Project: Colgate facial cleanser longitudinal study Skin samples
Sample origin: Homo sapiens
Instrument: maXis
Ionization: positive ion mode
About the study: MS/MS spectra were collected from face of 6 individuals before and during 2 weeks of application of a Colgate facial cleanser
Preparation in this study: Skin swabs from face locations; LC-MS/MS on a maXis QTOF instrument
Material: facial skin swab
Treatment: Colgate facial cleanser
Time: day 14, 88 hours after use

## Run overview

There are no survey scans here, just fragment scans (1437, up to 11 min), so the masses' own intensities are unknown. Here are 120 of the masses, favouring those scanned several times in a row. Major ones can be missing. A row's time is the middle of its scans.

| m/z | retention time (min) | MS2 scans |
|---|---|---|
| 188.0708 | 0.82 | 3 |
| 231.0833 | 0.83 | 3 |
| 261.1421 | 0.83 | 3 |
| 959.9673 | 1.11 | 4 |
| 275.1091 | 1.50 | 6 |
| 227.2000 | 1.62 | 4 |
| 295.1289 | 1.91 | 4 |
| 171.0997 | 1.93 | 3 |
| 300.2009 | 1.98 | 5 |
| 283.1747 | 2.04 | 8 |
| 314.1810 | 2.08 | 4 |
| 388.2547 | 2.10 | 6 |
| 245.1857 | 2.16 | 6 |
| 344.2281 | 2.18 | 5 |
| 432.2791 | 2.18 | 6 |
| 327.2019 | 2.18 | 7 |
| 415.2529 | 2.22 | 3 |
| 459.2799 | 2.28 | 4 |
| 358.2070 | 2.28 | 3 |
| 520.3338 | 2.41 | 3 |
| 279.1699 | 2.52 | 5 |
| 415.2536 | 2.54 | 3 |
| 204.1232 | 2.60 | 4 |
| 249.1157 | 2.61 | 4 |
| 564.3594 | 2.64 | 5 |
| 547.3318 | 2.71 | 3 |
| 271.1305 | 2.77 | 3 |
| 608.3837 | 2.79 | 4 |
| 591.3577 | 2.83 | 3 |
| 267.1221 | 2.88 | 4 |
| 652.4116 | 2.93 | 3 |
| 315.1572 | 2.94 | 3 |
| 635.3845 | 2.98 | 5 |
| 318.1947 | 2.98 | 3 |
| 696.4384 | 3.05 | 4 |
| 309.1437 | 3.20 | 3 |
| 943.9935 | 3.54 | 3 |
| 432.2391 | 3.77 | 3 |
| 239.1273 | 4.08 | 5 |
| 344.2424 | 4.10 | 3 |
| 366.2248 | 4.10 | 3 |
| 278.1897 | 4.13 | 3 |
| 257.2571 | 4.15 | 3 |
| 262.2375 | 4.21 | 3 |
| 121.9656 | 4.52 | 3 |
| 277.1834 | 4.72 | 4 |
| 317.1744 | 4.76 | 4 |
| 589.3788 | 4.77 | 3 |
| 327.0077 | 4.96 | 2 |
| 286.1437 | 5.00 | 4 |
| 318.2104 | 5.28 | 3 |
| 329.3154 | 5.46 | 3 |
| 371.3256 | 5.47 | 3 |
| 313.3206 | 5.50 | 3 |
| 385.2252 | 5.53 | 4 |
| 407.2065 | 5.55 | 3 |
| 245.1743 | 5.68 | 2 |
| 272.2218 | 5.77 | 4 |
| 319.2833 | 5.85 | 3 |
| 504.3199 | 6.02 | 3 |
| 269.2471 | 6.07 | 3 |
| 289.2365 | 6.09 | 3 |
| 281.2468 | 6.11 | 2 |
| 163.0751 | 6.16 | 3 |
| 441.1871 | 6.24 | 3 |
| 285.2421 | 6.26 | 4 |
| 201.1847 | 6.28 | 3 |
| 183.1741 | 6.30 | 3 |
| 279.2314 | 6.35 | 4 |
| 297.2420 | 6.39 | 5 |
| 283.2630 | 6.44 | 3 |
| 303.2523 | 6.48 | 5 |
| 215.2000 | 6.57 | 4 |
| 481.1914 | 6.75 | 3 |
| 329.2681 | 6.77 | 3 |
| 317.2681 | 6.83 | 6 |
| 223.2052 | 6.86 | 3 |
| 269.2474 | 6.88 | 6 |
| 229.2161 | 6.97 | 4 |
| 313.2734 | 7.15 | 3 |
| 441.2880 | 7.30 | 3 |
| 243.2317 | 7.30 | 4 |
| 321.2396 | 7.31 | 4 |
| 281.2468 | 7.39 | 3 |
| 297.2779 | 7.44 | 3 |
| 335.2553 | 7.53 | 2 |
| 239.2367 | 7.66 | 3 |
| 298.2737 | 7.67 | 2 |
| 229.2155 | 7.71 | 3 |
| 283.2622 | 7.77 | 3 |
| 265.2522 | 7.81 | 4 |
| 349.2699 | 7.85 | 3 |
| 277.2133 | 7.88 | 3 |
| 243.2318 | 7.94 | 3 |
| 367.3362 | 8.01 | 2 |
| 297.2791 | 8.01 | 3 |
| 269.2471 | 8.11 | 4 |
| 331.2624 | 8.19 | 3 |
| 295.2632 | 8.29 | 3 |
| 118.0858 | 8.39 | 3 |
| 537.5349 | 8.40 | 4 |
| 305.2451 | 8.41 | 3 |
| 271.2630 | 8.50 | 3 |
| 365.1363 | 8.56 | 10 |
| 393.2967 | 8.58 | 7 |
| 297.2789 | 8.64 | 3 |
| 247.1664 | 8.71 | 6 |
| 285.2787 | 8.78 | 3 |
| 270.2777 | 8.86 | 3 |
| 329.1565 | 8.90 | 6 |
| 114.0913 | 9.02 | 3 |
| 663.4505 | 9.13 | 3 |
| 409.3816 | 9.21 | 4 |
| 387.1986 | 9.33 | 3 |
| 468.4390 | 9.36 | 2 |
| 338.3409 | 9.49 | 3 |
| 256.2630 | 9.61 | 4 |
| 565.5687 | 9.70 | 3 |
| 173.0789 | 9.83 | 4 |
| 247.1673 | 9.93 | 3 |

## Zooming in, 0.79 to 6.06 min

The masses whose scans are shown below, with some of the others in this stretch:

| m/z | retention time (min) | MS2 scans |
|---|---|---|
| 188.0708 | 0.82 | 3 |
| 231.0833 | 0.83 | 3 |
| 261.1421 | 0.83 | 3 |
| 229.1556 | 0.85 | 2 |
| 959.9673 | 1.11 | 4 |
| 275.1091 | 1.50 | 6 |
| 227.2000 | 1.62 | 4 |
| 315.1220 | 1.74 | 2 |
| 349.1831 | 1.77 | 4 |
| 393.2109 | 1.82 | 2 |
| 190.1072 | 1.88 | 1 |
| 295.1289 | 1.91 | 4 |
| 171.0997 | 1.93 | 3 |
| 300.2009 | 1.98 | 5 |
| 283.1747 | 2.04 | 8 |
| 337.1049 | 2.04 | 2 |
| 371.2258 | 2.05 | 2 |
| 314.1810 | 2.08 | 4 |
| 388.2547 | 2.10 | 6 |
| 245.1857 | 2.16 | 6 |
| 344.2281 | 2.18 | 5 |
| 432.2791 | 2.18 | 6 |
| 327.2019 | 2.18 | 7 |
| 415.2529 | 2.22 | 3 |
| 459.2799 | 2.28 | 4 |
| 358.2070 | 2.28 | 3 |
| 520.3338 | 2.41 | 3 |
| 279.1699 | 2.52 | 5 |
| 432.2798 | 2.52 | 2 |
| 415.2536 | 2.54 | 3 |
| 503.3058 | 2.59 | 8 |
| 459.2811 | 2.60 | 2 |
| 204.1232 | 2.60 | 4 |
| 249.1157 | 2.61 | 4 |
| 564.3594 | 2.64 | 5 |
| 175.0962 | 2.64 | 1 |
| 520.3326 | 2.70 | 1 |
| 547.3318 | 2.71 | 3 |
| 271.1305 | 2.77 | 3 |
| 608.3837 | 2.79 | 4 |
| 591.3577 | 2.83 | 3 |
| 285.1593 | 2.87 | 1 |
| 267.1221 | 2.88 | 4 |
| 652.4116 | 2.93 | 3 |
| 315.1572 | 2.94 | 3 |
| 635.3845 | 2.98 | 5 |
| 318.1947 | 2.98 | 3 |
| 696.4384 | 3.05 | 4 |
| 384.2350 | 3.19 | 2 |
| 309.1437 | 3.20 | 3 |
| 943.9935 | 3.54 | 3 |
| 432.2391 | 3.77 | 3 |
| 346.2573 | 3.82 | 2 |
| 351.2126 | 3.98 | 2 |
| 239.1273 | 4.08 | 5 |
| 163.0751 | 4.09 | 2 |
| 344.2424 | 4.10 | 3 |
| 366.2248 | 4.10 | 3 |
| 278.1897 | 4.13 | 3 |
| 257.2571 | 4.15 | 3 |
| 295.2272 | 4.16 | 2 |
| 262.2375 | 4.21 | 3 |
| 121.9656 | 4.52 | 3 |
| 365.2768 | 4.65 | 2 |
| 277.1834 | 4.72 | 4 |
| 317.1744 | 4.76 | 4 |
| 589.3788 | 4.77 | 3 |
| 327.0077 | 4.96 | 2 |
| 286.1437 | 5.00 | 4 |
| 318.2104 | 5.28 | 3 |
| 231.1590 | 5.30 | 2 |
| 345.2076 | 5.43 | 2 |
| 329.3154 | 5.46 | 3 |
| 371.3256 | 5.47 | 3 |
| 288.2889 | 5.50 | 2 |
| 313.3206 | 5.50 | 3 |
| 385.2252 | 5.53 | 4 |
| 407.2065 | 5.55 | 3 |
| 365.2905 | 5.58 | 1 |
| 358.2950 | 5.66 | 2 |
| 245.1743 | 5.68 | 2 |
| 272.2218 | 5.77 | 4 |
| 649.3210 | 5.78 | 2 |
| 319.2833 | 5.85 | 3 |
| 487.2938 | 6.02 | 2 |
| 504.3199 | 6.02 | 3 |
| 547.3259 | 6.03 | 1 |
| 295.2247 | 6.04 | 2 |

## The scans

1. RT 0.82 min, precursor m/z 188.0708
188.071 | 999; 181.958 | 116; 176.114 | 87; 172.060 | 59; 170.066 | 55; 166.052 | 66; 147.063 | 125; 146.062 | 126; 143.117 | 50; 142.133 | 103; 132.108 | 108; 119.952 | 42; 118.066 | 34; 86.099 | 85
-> Ion formula C11H10NO2+; adduct and structure open. This scan alone may not settle the call.

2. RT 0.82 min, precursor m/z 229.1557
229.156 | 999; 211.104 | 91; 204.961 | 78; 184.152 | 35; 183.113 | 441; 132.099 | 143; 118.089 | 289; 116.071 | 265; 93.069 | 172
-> C11H21N2O3+; most likely C11H20N2O3 as [M+H]+. No structure assigned. Likely class: Carboxylic acids and derivatives. This scan alone may not settle the call.
Peaks:
- 229.156 precursor
- 183.113 C9H15N2O2+ (loss of C2H6O)
- 116.071 C5H10NO2+
- 93.069 C7H9+

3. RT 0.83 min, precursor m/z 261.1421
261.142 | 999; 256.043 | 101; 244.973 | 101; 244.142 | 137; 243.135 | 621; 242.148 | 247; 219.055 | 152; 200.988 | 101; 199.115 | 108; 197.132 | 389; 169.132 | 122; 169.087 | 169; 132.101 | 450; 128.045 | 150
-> Ion formula C11H21N2O5+; adduct and structure open. This scan alone may not settle the call.

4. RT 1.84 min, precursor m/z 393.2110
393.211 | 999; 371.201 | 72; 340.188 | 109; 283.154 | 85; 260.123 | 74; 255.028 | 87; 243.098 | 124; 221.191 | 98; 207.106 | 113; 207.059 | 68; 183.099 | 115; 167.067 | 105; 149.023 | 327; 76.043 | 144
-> Ion formula probably C16H34NaO9+. Another ion of the same compound would help confirm this.

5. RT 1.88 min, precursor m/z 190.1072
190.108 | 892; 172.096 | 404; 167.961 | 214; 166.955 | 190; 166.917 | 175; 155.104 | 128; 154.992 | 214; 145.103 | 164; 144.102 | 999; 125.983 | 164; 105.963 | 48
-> Ion formula C8H16NO4+; adduct and structure open. Likely class: Carboxylic acids and derivatives.
Peaks:
- 190.108 precursor
- 172.096 C8H14NO3+ (loss of H2O)
- 144.102 C7H14NO2+ (loss of CH2O2)

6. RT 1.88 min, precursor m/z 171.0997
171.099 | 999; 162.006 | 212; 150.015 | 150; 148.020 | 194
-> Ion formula probably C7H16NaO3+. This scan alone may not settle the call.

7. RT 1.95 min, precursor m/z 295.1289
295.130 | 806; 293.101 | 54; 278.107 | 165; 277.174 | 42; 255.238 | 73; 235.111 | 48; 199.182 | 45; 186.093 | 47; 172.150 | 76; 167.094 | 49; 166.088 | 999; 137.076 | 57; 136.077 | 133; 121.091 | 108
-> C14H19N2O5+; most likely C14H18N2O5 as [M+H]+. No structure assigned.

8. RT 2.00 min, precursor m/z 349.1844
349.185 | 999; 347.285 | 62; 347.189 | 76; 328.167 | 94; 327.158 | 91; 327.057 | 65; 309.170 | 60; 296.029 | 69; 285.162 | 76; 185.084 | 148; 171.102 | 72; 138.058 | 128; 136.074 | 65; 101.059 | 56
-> Ion formula probably C18H23F2N4O+. This scan alone may not settle the call.

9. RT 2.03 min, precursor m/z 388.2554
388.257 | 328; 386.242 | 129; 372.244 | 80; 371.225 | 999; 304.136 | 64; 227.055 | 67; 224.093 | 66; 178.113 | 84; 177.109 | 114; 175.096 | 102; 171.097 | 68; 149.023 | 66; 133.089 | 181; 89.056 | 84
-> Ion formula probably C20H35N3NaO3+.

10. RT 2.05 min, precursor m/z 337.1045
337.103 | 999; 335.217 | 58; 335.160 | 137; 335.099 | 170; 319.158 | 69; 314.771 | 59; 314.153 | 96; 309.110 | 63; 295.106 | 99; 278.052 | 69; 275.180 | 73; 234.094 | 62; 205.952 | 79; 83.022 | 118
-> Ion formula probably C18H18NaO5+. Another ion of the same compound would help confirm this.

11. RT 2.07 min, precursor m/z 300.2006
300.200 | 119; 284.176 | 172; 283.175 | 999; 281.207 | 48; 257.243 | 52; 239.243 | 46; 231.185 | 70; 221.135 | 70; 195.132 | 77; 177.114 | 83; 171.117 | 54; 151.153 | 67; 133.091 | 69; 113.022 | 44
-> Ion formula probably C12H30NO7+. Another ion of the same compound would help confirm this.
Peaks:
- 300.200 precursor
- 283.175 C12H27O7+ (loss of NH3)
- 113.022 C5H5O3+

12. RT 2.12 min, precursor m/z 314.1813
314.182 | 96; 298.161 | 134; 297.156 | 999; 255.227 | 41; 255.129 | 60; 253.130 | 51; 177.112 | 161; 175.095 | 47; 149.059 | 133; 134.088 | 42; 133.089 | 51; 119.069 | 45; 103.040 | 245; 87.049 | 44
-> C12H28NO8+; most likely C12H24O8 as [M+NH4]+. No structure assigned.
Peaks:
- 314.182 precursor
- 297.156 C12H25O8+ (loss of NH3)
- 177.112 C8H17O4+
- 149.059 C9H9O2+
- 119.069 C5H11O3+
- 103.040 C4H7O3+

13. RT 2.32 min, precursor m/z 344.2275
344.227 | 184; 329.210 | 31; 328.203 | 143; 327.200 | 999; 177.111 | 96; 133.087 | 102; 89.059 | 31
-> [M+NH4]+ of C14H30O8: heptaethylene glycol, OCCOCCOCCOCCOCCOCCOCCO. Likely class: Organooxygen compounds.
Ranked candidates for C14H30O8 [M+NH4]+:
- 97% heptaethylene glycol, OCCOCCOCCOCCOCCOCCOCCO
- 3% not listed
Peaks:
- 344.227 precursor
- 327.200 C14H31O8+ (loss of NH3)
- 177.111 C8H17O4+
- 133.087 C6H13O3+

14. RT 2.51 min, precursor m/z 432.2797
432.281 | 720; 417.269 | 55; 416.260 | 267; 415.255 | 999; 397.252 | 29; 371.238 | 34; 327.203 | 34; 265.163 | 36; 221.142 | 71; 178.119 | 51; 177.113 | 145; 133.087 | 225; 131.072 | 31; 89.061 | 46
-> Ion formula C18H42NO10+; adduct and structure open. Likely class: Organooxygen compounds.
Peaks:
- 432.281 precursor
- 415.255 C18H39O10+ (loss of NH3)
- 177.113 C8H17O4+
- 89.061 C4H9O2+

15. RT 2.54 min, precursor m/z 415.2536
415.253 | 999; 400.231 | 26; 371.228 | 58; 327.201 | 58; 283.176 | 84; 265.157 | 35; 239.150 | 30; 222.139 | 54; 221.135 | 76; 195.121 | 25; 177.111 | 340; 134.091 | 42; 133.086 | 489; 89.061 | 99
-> Formula C18H38O10, ion [M+H]+. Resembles Nonaethylene glycol (C(COCCOCCO)OCCOCCOCCOCCOCCOCCO) but not peak for peak; possibly an isomer. Belongs to Organic oxygen compounds / Organooxygen compounds.
Peaks:
- 415.253 precursor
- 371.228 C16H35O9+ (loss of C2H4O)
- 327.201 C14H31O8+ (loss of C4H8O2)
- 283.176 C12H27O7+
- 239.150 C10H23O6+
- 195.121 C8H19O5+
- 177.111 C8H17O4+
- 133.086 C6H13O3+

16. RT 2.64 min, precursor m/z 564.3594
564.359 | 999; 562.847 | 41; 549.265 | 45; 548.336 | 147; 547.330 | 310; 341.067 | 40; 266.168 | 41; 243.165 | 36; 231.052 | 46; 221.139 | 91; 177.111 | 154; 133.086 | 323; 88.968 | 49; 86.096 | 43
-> Likely dodecaethylene glycol, OCCOCCOCCOCCOCCOCCOCCOCCOCCOCCOCCOCCO (C24H50O13, [M+NH4]+).
Ranked candidates for C24H50O13 [M+NH4]+:
- 83% dodecaethylene glycol, OCCOCCOCCOCCOCCOCCOCCOCCOCCOCCOCCOCCO
- 17% not listed
Peaks:
- 564.359 precursor
- 547.330 C24H51O13+ (loss of NH3)
- 221.139 C10H21O5+
- 177.111 C8H17O4+
- 133.086 C6H13O3+

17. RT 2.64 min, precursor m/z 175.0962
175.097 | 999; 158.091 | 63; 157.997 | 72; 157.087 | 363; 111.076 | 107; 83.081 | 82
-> Ion formula C8H15O4+; adduct and structure open. Possibly formed in the source.
Peaks:
- 175.097 precursor
- 157.087 C8H13O3+ (loss of H2O)

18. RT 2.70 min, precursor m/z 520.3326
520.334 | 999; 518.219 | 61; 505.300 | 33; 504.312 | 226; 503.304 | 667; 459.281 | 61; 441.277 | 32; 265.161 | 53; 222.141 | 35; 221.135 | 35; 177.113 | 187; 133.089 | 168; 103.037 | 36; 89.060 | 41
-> Ion formula C22H50NO12+; adduct and structure open. Likely class: Organooxygen compounds.
Peaks:
- 520.334 precursor
- 503.304 C22H47O12+ (loss of NH3)
- 459.281 C20H43O11+ (loss of C2H7NO)
- 89.060 C4H9O2+

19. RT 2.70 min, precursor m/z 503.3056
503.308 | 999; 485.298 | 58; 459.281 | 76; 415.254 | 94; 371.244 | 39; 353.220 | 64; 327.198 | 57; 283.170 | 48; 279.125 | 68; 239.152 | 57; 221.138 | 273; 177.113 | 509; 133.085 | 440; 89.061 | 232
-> Ion formula C22H47O12+; adduct and structure open. Likely class: Organooxygen compounds.
Peaks:
- 503.308 precursor
- 485.298 C22H45O11+ (loss of H2O)
- 459.281 C20H43O11+ (loss of C2H4O)
- 415.254 C18H39O10+ (loss of C4H8O2)
- 371.244 C20H35O6+
- 221.138 C10H21O5+
- 177.113 C8H17O4+
- 133.085 C6H13O3+
- 89.061 C4H9O2+

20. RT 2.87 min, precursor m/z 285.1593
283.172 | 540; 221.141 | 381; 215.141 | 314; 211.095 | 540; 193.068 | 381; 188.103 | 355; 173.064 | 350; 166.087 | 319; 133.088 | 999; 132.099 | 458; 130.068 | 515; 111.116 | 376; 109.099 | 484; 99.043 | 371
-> Ion formula probably C17H21N2O2+. Much of the strong signal is not assigned to this ion.

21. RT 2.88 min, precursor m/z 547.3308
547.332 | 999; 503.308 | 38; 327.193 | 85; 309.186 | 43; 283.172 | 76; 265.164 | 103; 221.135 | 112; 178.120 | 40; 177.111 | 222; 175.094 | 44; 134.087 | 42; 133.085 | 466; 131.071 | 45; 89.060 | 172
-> This mass peaks at the same time as that of scan 16, and together they fit one molecule, C24H50O13, as [M+NH4]+ there and [M+H]+ here. So this ion is probably C24H51O13+.
Peaks:
- 547.332 precursor
- 503.308 C22H47O12+ (loss of C2H4O)
- 283.172 C12H27O7+
- 265.164 C12H25O6+
- 177.111 C8H17O4+
- 133.085 C6H13O3+
- 131.071 C6H11O3+
- 89.060 C4H9O2+

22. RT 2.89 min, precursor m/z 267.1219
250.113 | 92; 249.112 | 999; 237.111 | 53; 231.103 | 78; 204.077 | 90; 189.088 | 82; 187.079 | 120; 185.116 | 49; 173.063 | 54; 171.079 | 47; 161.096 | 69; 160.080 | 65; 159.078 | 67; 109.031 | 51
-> C14H19O5+; most likely C14H18O5 as [M+H]+. No structure assigned.
Peaks:
- 249.112 C14H17O4+ (loss of H2O)
- 237.111 C13H17O4+ (loss of CH2O)
- 231.103 C14H15O3+ (loss of 2 H2O)
- 185.116 C10H17O3+ (loss of C4H2O2)
- 171.079 C12H11O+
- 161.096 C11H13O+

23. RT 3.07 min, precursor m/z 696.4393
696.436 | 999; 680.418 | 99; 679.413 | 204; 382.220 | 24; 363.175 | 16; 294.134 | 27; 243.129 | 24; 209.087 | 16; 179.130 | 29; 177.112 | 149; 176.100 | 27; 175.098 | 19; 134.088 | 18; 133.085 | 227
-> [M+NH4]+ of C30H62O16: HO-PEG15-OH, OCCOCCOCCOCCOCCOCCOCCOCCOCCOCCOCCOCCOCCOCCOCCO. Likely class: Organooxygen compounds.
Ranked candidates for C30H62O16 [M+NH4]+:
- 93% HO-PEG15-OH, OCCOCCOCCOCCOCCOCCOCCOCCOCCOCCOCCOCCOCCOCCOCCO
- 7% not listed
Peaks:
- 696.436 precursor
- 679.413 C30H63O16+ (loss of NH3)
- 382.220 C20H32NO6+
- 294.134 C15H20NO5+
- 177.112 C8H17O4+
- 133.085 C6H13O3+

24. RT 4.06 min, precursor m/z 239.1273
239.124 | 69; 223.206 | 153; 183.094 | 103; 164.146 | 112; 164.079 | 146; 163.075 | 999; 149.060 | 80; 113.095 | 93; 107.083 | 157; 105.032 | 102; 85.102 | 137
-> C13H19O4+; most likely C13H18O4 as [M+H]+. No structure assigned. Likely class: Benzene and substituted derivatives.
Peaks:
- 163.075 C10H11O2+ (loss of C3H8O2)
- 149.060 C9H9O2+ (loss of C4H10O2)
- 113.095 C7H13O+
- 105.032 C7H5O+
- 85.102 C6H13+

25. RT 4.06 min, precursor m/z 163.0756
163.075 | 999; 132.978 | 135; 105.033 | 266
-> Ion formula C10H11O2+; adduct and structure open. Possibly formed in the source.
Peaks:
- 163.075 precursor
- 105.033 C7H5O+ (loss of C3H6O)

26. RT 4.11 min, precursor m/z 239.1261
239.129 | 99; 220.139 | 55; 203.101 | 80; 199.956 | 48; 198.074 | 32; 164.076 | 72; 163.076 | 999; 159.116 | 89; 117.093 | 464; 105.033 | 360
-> C13H19O4+; most likely C13H18O4 as [M+H]+. No structure assigned. Likely class: Benzene and substituted derivatives.
Peaks:
- 239.129 precursor
- 163.076 C10H11O2+ (loss of C3H8O2)
- 159.116 C12H15+ (loss of CH4O4)
- 105.033 C7H5O+

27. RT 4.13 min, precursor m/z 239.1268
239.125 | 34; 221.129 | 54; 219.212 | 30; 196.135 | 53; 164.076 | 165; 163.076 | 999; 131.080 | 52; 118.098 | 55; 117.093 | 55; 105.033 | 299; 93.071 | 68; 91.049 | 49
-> C13H19O4+; most likely C13H18O4 as [M+H]+. No structure assigned. Likely class: Benzene and substituted derivatives.
Peaks:
- 239.125 precursor
- 163.076 C10H11O2+ (loss of C3H8O2)
- 105.033 C7H5O+
- 93.071 C7H9+

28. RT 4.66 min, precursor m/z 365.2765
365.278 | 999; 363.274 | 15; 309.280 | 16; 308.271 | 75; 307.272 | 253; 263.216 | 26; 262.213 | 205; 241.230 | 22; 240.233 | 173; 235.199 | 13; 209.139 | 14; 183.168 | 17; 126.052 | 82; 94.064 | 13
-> [M+Na]+ of C19H38N2O3: Lauramidopropyl betaine, CCCCCCCCCCCC(=O)NCCC[N+](C)(C)CC(=O)[O-], or an isomer much like it. Likely class: Carboxylic acids and derivatives.
Peaks:
- 365.278 precursor
- 262.213 C15H29NNaO+
- 240.233 C15H30NO+
- 235.199 C11H27N2O3+
- 126.052 C4H9NNaO2+
- 94.064 C6H8N+

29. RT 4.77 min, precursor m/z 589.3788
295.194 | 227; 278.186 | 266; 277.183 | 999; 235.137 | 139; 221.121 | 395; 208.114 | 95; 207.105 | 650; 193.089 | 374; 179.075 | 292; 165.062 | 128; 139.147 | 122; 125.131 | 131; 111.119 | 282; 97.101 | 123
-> Ion formula C28H61O8S2+; adduct and structure open.
Peaks:
- 295.194 C14H31O4S+
- 277.183 C14H29O3S+
- 235.137 C11H23O3S+
- 221.121 C10H21O3S+
- 207.105 C9H19O3S+
- 193.089 C8H17O3S+
- 139.147 C10H19+
- 97.101 C7H13+

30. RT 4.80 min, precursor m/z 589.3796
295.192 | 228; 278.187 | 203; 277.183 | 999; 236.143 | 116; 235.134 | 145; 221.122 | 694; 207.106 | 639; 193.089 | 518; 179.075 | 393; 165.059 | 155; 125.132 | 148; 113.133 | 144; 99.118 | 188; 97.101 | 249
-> Ion formula C28H61O8S2+; adduct and structure open.
Peaks:
- 277.183 C14H29O3S+
- 221.122 C10H21O3S+
- 207.106 C9H19O3S+
- 193.089 C8H17O3S+
- 179.075 C7H15O3S+
- 165.059 C6H13O3S+
- 125.132 C9H17+
- 113.133 C8H17+
- 99.118 C7H15+
- 97.101 C7H13+

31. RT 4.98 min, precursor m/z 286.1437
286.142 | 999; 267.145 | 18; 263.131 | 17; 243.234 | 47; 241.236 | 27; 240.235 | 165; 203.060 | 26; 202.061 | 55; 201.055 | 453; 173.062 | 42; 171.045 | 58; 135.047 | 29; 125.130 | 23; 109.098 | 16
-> Ion formula C17H20NO3+; adduct and structure open. Likely class: Benzodioxoles.
Peaks:
- 286.142 precursor
- 201.055 C12H9O3+ (loss of C5H11N)

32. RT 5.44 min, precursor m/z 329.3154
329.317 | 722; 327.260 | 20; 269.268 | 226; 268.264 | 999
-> C19H41N2O2+; most likely C19H40N2O2 as [M+H]+. No structure assigned.
Ranked candidates for C19H40N2O2 [M+H]+:
- 46% N,N-dimethyl-3-(tetradecanoylamino)propan-1-amine oxide, CCCCCCCCCCCCCC(=O)NCCC[N+](C)(C)[O-]
- 54% not listed
Peaks:
- 329.317 precursor
- 268.264 C17H34NO+ (loss of C2H7NO)

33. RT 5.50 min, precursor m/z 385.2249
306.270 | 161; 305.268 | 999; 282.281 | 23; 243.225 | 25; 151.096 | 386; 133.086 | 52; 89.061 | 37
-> Tentatively 2-[2-(2-undecoxyethoxy)ethoxy]ethyl hydrogen sulfate, CCCCCCCCCCCOCCOCCOCCOS(=O)(=O)O or a related isomer (C17H36O7S, [M+H]+). Likely class: Organic sulfuric acids and derivatives.
Peaks:
- 305.268 C17H37O4+ (loss of SO3)
- 151.096 C6H15O4+
- 133.086 C6H13O3+

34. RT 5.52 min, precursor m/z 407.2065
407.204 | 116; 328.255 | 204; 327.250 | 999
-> Elutes with scan 33, and the two masses fit one molecule, C17H36O7S, as [M+H]+ there and [M+Na]+ here. So this ion is probably C17H36NaO7S+.
Ranked candidates for C17H36O7S [M+Na]+:
- 46% 2-[2-(2-undecoxyethoxy)ethoxy]ethyl hydrogen sulfate, CCCCCCCCCCCOCCOCCOCCOS(=O)(=O)O
- 54% not listed
Peaks:
- 407.204 precursor
- 327.250 C17H36NaO4+ (loss of SO3)

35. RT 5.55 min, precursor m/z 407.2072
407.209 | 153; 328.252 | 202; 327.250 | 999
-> Comes out with scan 33, and the two masses fit one molecule, C17H36O7S, as [M+H]+ there and [M+Na]+ here. So this ion is probably C17H36NaO7S+.
Ranked candidates for C17H36O7S [M+Na]+:
- 46% 2-[2-(2-undecoxyethoxy)ethoxy]ethyl hydrogen sulfate, CCCCCCCCCCCOCCOCCOCCOS(=O)(=O)O
- 54% not listed
Peaks:
- 407.209 precursor
- 327.250 C17H36NaO4+ (loss of SO3)

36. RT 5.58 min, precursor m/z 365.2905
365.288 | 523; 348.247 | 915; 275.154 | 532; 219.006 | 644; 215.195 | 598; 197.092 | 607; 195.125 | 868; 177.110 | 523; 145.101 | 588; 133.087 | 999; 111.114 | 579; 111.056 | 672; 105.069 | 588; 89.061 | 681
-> Fragments with one fitting formula: 145.101 C11H13+, 111.056 C5H7N2O+, 89.061 C4H9O2+. Possible markers: 89.061 (polyethylene glycol unit). No confident formula. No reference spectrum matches.

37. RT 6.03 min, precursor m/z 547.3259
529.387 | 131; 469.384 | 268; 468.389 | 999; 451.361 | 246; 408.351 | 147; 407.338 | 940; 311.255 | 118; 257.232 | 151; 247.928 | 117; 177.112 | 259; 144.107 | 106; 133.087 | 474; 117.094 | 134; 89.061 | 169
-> Fragments with one fitting formula: 89.061 C4H9O2+. Possible markers: 89.061 (polyethylene glycol unit). No confident formula. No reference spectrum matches.

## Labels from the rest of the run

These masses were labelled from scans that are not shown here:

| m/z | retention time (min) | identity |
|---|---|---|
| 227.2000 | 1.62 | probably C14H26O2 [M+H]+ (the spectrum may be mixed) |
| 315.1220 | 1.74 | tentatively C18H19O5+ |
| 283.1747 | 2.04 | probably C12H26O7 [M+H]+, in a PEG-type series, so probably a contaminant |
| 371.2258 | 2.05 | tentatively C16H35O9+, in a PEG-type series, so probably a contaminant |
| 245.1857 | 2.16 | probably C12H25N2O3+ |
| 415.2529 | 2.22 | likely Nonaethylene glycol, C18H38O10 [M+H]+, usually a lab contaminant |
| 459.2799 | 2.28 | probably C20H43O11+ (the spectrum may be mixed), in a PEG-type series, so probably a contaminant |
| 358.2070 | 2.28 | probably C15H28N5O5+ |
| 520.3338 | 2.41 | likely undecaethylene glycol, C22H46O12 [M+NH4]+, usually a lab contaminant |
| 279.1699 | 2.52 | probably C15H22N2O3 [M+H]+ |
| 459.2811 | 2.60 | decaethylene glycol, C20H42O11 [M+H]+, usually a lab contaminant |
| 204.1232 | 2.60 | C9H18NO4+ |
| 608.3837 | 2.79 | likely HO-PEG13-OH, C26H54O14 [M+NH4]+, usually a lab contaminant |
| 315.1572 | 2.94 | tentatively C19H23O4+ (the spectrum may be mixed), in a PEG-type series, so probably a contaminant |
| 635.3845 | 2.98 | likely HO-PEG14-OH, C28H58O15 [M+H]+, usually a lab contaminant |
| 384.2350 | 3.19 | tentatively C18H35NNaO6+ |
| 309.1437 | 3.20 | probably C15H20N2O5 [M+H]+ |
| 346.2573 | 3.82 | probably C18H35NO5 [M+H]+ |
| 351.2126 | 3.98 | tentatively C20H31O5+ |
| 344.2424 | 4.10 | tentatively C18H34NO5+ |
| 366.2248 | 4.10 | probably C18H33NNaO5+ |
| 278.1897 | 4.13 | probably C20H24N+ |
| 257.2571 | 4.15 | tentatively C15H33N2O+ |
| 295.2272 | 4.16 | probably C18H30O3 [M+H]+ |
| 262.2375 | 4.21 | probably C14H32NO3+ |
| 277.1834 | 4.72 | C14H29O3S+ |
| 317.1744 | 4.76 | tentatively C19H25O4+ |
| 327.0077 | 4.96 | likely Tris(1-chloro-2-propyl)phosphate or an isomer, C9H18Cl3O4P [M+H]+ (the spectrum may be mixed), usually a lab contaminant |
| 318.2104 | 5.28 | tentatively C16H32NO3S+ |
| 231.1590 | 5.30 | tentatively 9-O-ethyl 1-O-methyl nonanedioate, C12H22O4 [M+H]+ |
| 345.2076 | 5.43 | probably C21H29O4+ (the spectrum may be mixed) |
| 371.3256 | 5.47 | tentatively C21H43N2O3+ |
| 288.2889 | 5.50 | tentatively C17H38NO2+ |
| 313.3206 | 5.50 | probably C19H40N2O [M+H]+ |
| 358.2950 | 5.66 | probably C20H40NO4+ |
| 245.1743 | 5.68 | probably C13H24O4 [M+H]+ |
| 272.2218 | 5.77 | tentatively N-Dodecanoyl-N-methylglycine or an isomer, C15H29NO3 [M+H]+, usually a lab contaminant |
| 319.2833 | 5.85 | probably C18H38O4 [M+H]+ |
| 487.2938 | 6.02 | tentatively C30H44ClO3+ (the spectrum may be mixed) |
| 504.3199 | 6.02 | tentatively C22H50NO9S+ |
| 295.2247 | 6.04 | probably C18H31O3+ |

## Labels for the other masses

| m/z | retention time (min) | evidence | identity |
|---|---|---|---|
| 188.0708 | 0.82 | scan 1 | probably C11H10NO2+ |
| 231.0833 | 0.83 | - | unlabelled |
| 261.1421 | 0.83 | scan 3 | probably C11H21N2O5+ |
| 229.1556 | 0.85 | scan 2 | probably C11H20N2O3 [M+H]+ |
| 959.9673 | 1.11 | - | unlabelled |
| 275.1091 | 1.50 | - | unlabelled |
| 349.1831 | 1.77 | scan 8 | tentatively C18H23F2N4O+ |
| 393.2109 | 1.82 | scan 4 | tentatively C16H34NaO9+ |
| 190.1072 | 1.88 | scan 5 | C8H16NO4+ |
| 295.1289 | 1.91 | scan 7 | probably C14H18N2O5 [M+H]+ |
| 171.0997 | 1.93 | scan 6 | tentatively C7H16NaO3+ |
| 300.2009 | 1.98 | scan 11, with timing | probably [M+NH4]+ of the molecule that gives 283.1747 (C12H26O7), in a PEG-type series, so probably a contaminant |
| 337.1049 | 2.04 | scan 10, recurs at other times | tentatively C18H18NaO5+ (perhaps background, or a peak's tail) |
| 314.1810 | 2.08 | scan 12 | probably C12H24O8 [M+NH4]+ |
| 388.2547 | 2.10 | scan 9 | tentatively C20H35N3NaO3+ |
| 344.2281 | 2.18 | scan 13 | heptaethylene glycol, C14H30O8 [M+NH4]+, usually a lab contaminant |
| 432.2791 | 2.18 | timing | probably [M+NH4]+ of the molecule that gives 415.2529 (likely Nonaethylene glycol), usually a lab contaminant |
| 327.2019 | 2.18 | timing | probably [M+H]+ of the molecule that gives 344.2281 (heptaethylene glycol), usually a lab contaminant |
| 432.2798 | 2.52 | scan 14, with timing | probably [M+NH4]+ of the molecule that gives 415.2536 (tentatively Nonaethylene glycol or an isomer), usually a lab contaminant |
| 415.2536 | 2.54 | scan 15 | tentatively Nonaethylene glycol or an isomer, C18H38O10 [M+H]+, usually a lab contaminant |
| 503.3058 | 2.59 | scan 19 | C22H47O12+ |
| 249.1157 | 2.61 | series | likely an ethoxylated polymer, one of a series 44.026 Da apart in neutral mass |
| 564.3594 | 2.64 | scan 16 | likely dodecaethylene glycol, C24H50O13 [M+NH4]+, usually a lab contaminant |
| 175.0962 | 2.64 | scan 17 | C8H15O4+ |
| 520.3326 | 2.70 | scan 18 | C22H50NO12+, in a PEG-type series, so probably a contaminant |
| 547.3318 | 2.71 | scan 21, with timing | probably [M+H]+ of the molecule that gives 564.3594 (likely dodecaethylene glycol), usually a lab contaminant |
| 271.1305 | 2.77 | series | likely an ethoxylated polymer, one of a series 44.026 Da apart in neutral mass |
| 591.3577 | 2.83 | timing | probably [M+H]+ of the molecule that gives 608.3837 (likely HO-PEG13-OH), usually a lab contaminant |
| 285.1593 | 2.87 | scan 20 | tentatively C17H21N2O2+ (the spectrum may be mixed) |
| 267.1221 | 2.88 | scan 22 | probably C14H18O5 [M+H]+ |
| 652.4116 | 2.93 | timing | probably [M+NH4]+ of the molecule that gives 635.3845 (likely HO-PEG14-OH), usually a lab contaminant |
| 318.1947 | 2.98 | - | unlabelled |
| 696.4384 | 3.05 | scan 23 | HO-PEG15-OH, C30H62O16 [M+NH4]+, usually a lab contaminant |
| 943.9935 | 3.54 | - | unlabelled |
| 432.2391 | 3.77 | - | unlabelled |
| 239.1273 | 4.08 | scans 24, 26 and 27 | probably C13H18O4 [M+H]+ |
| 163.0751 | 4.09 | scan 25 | C10H11O2+ |
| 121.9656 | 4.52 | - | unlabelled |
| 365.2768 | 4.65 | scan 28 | Lauramidopropyl betaine or an isomer, C19H38N2O3 [M+Na]+, usually a lab contaminant |
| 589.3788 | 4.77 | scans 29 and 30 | C28H61O8S2+ |
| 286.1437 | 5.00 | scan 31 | C17H20NO3+ |
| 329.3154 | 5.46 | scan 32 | probably C19H40N2O2 [M+H]+ |
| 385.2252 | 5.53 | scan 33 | tentatively 2-[2-(2-undecoxyethoxy)ethoxy]ethyl hydrogen sulfate or an isomer, C17H36O7S [M+H]+, usually a lab contaminant |
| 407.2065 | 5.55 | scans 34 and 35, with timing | probably [M+Na]+ of the molecule that gives 385.2252 (C17H36O7S), usually a lab contaminant |
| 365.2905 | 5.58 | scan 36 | unlabelled |
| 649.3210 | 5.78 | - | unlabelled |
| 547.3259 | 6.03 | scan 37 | unlabelled |

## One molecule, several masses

- At 2.04 min, 2 masses probably come from one molecule, C12H26O7, in a PEG-type series, so probably a contaminant: 283.1747 [M+H]+ and 300.2009 [M+NH4]+.
- At 2.18 min, 2 masses probably come from one molecule, heptaethylene glycol (C14H30O8), usually a lab contaminant: 344.2281 [M+NH4]+ and 327.2019 [M+H]+.
- At 2.22 min, 2 masses probably come from one molecule, likely Nonaethylene glycol (C18H38O10), usually a lab contaminant: 415.2529 [M+H]+ and 432.2791 [M+NH4]+.
- At 2.54 min, 2 masses probably come from one molecule, tentatively Nonaethylene glycol or an isomer (C18H38O10), usually a lab contaminant: 415.2536 [M+H]+ and 432.2798 [M+NH4]+.
- At 2.64 min, 2 masses probably come from one molecule, likely dodecaethylene glycol (C24H50O13), usually a lab contaminant: 564.3594 [M+NH4]+ and 547.3318 [M+H]+.
- At 2.79 min, 2 masses probably come from one molecule, likely HO-PEG13-OH (C26H54O14), usually a lab contaminant: 608.3837 [M+NH4]+ and 591.3577 [M+H]+.
- At 2.98 min, 2 masses probably come from one molecule, likely HO-PEG14-OH (C28H58O15), usually a lab contaminant: 635.3845 [M+H]+ and 652.4116 [M+NH4]+.
- At 5.53 min, 2 masses probably come from one molecule, tentatively 2-[2-(2-undecoxyethoxy)ethoxy]ethyl hydrogen sulfate or an isomer (C17H36O7S), usually a lab contaminant: 385.2252 [M+H]+ and 407.2065 [M+Na]+.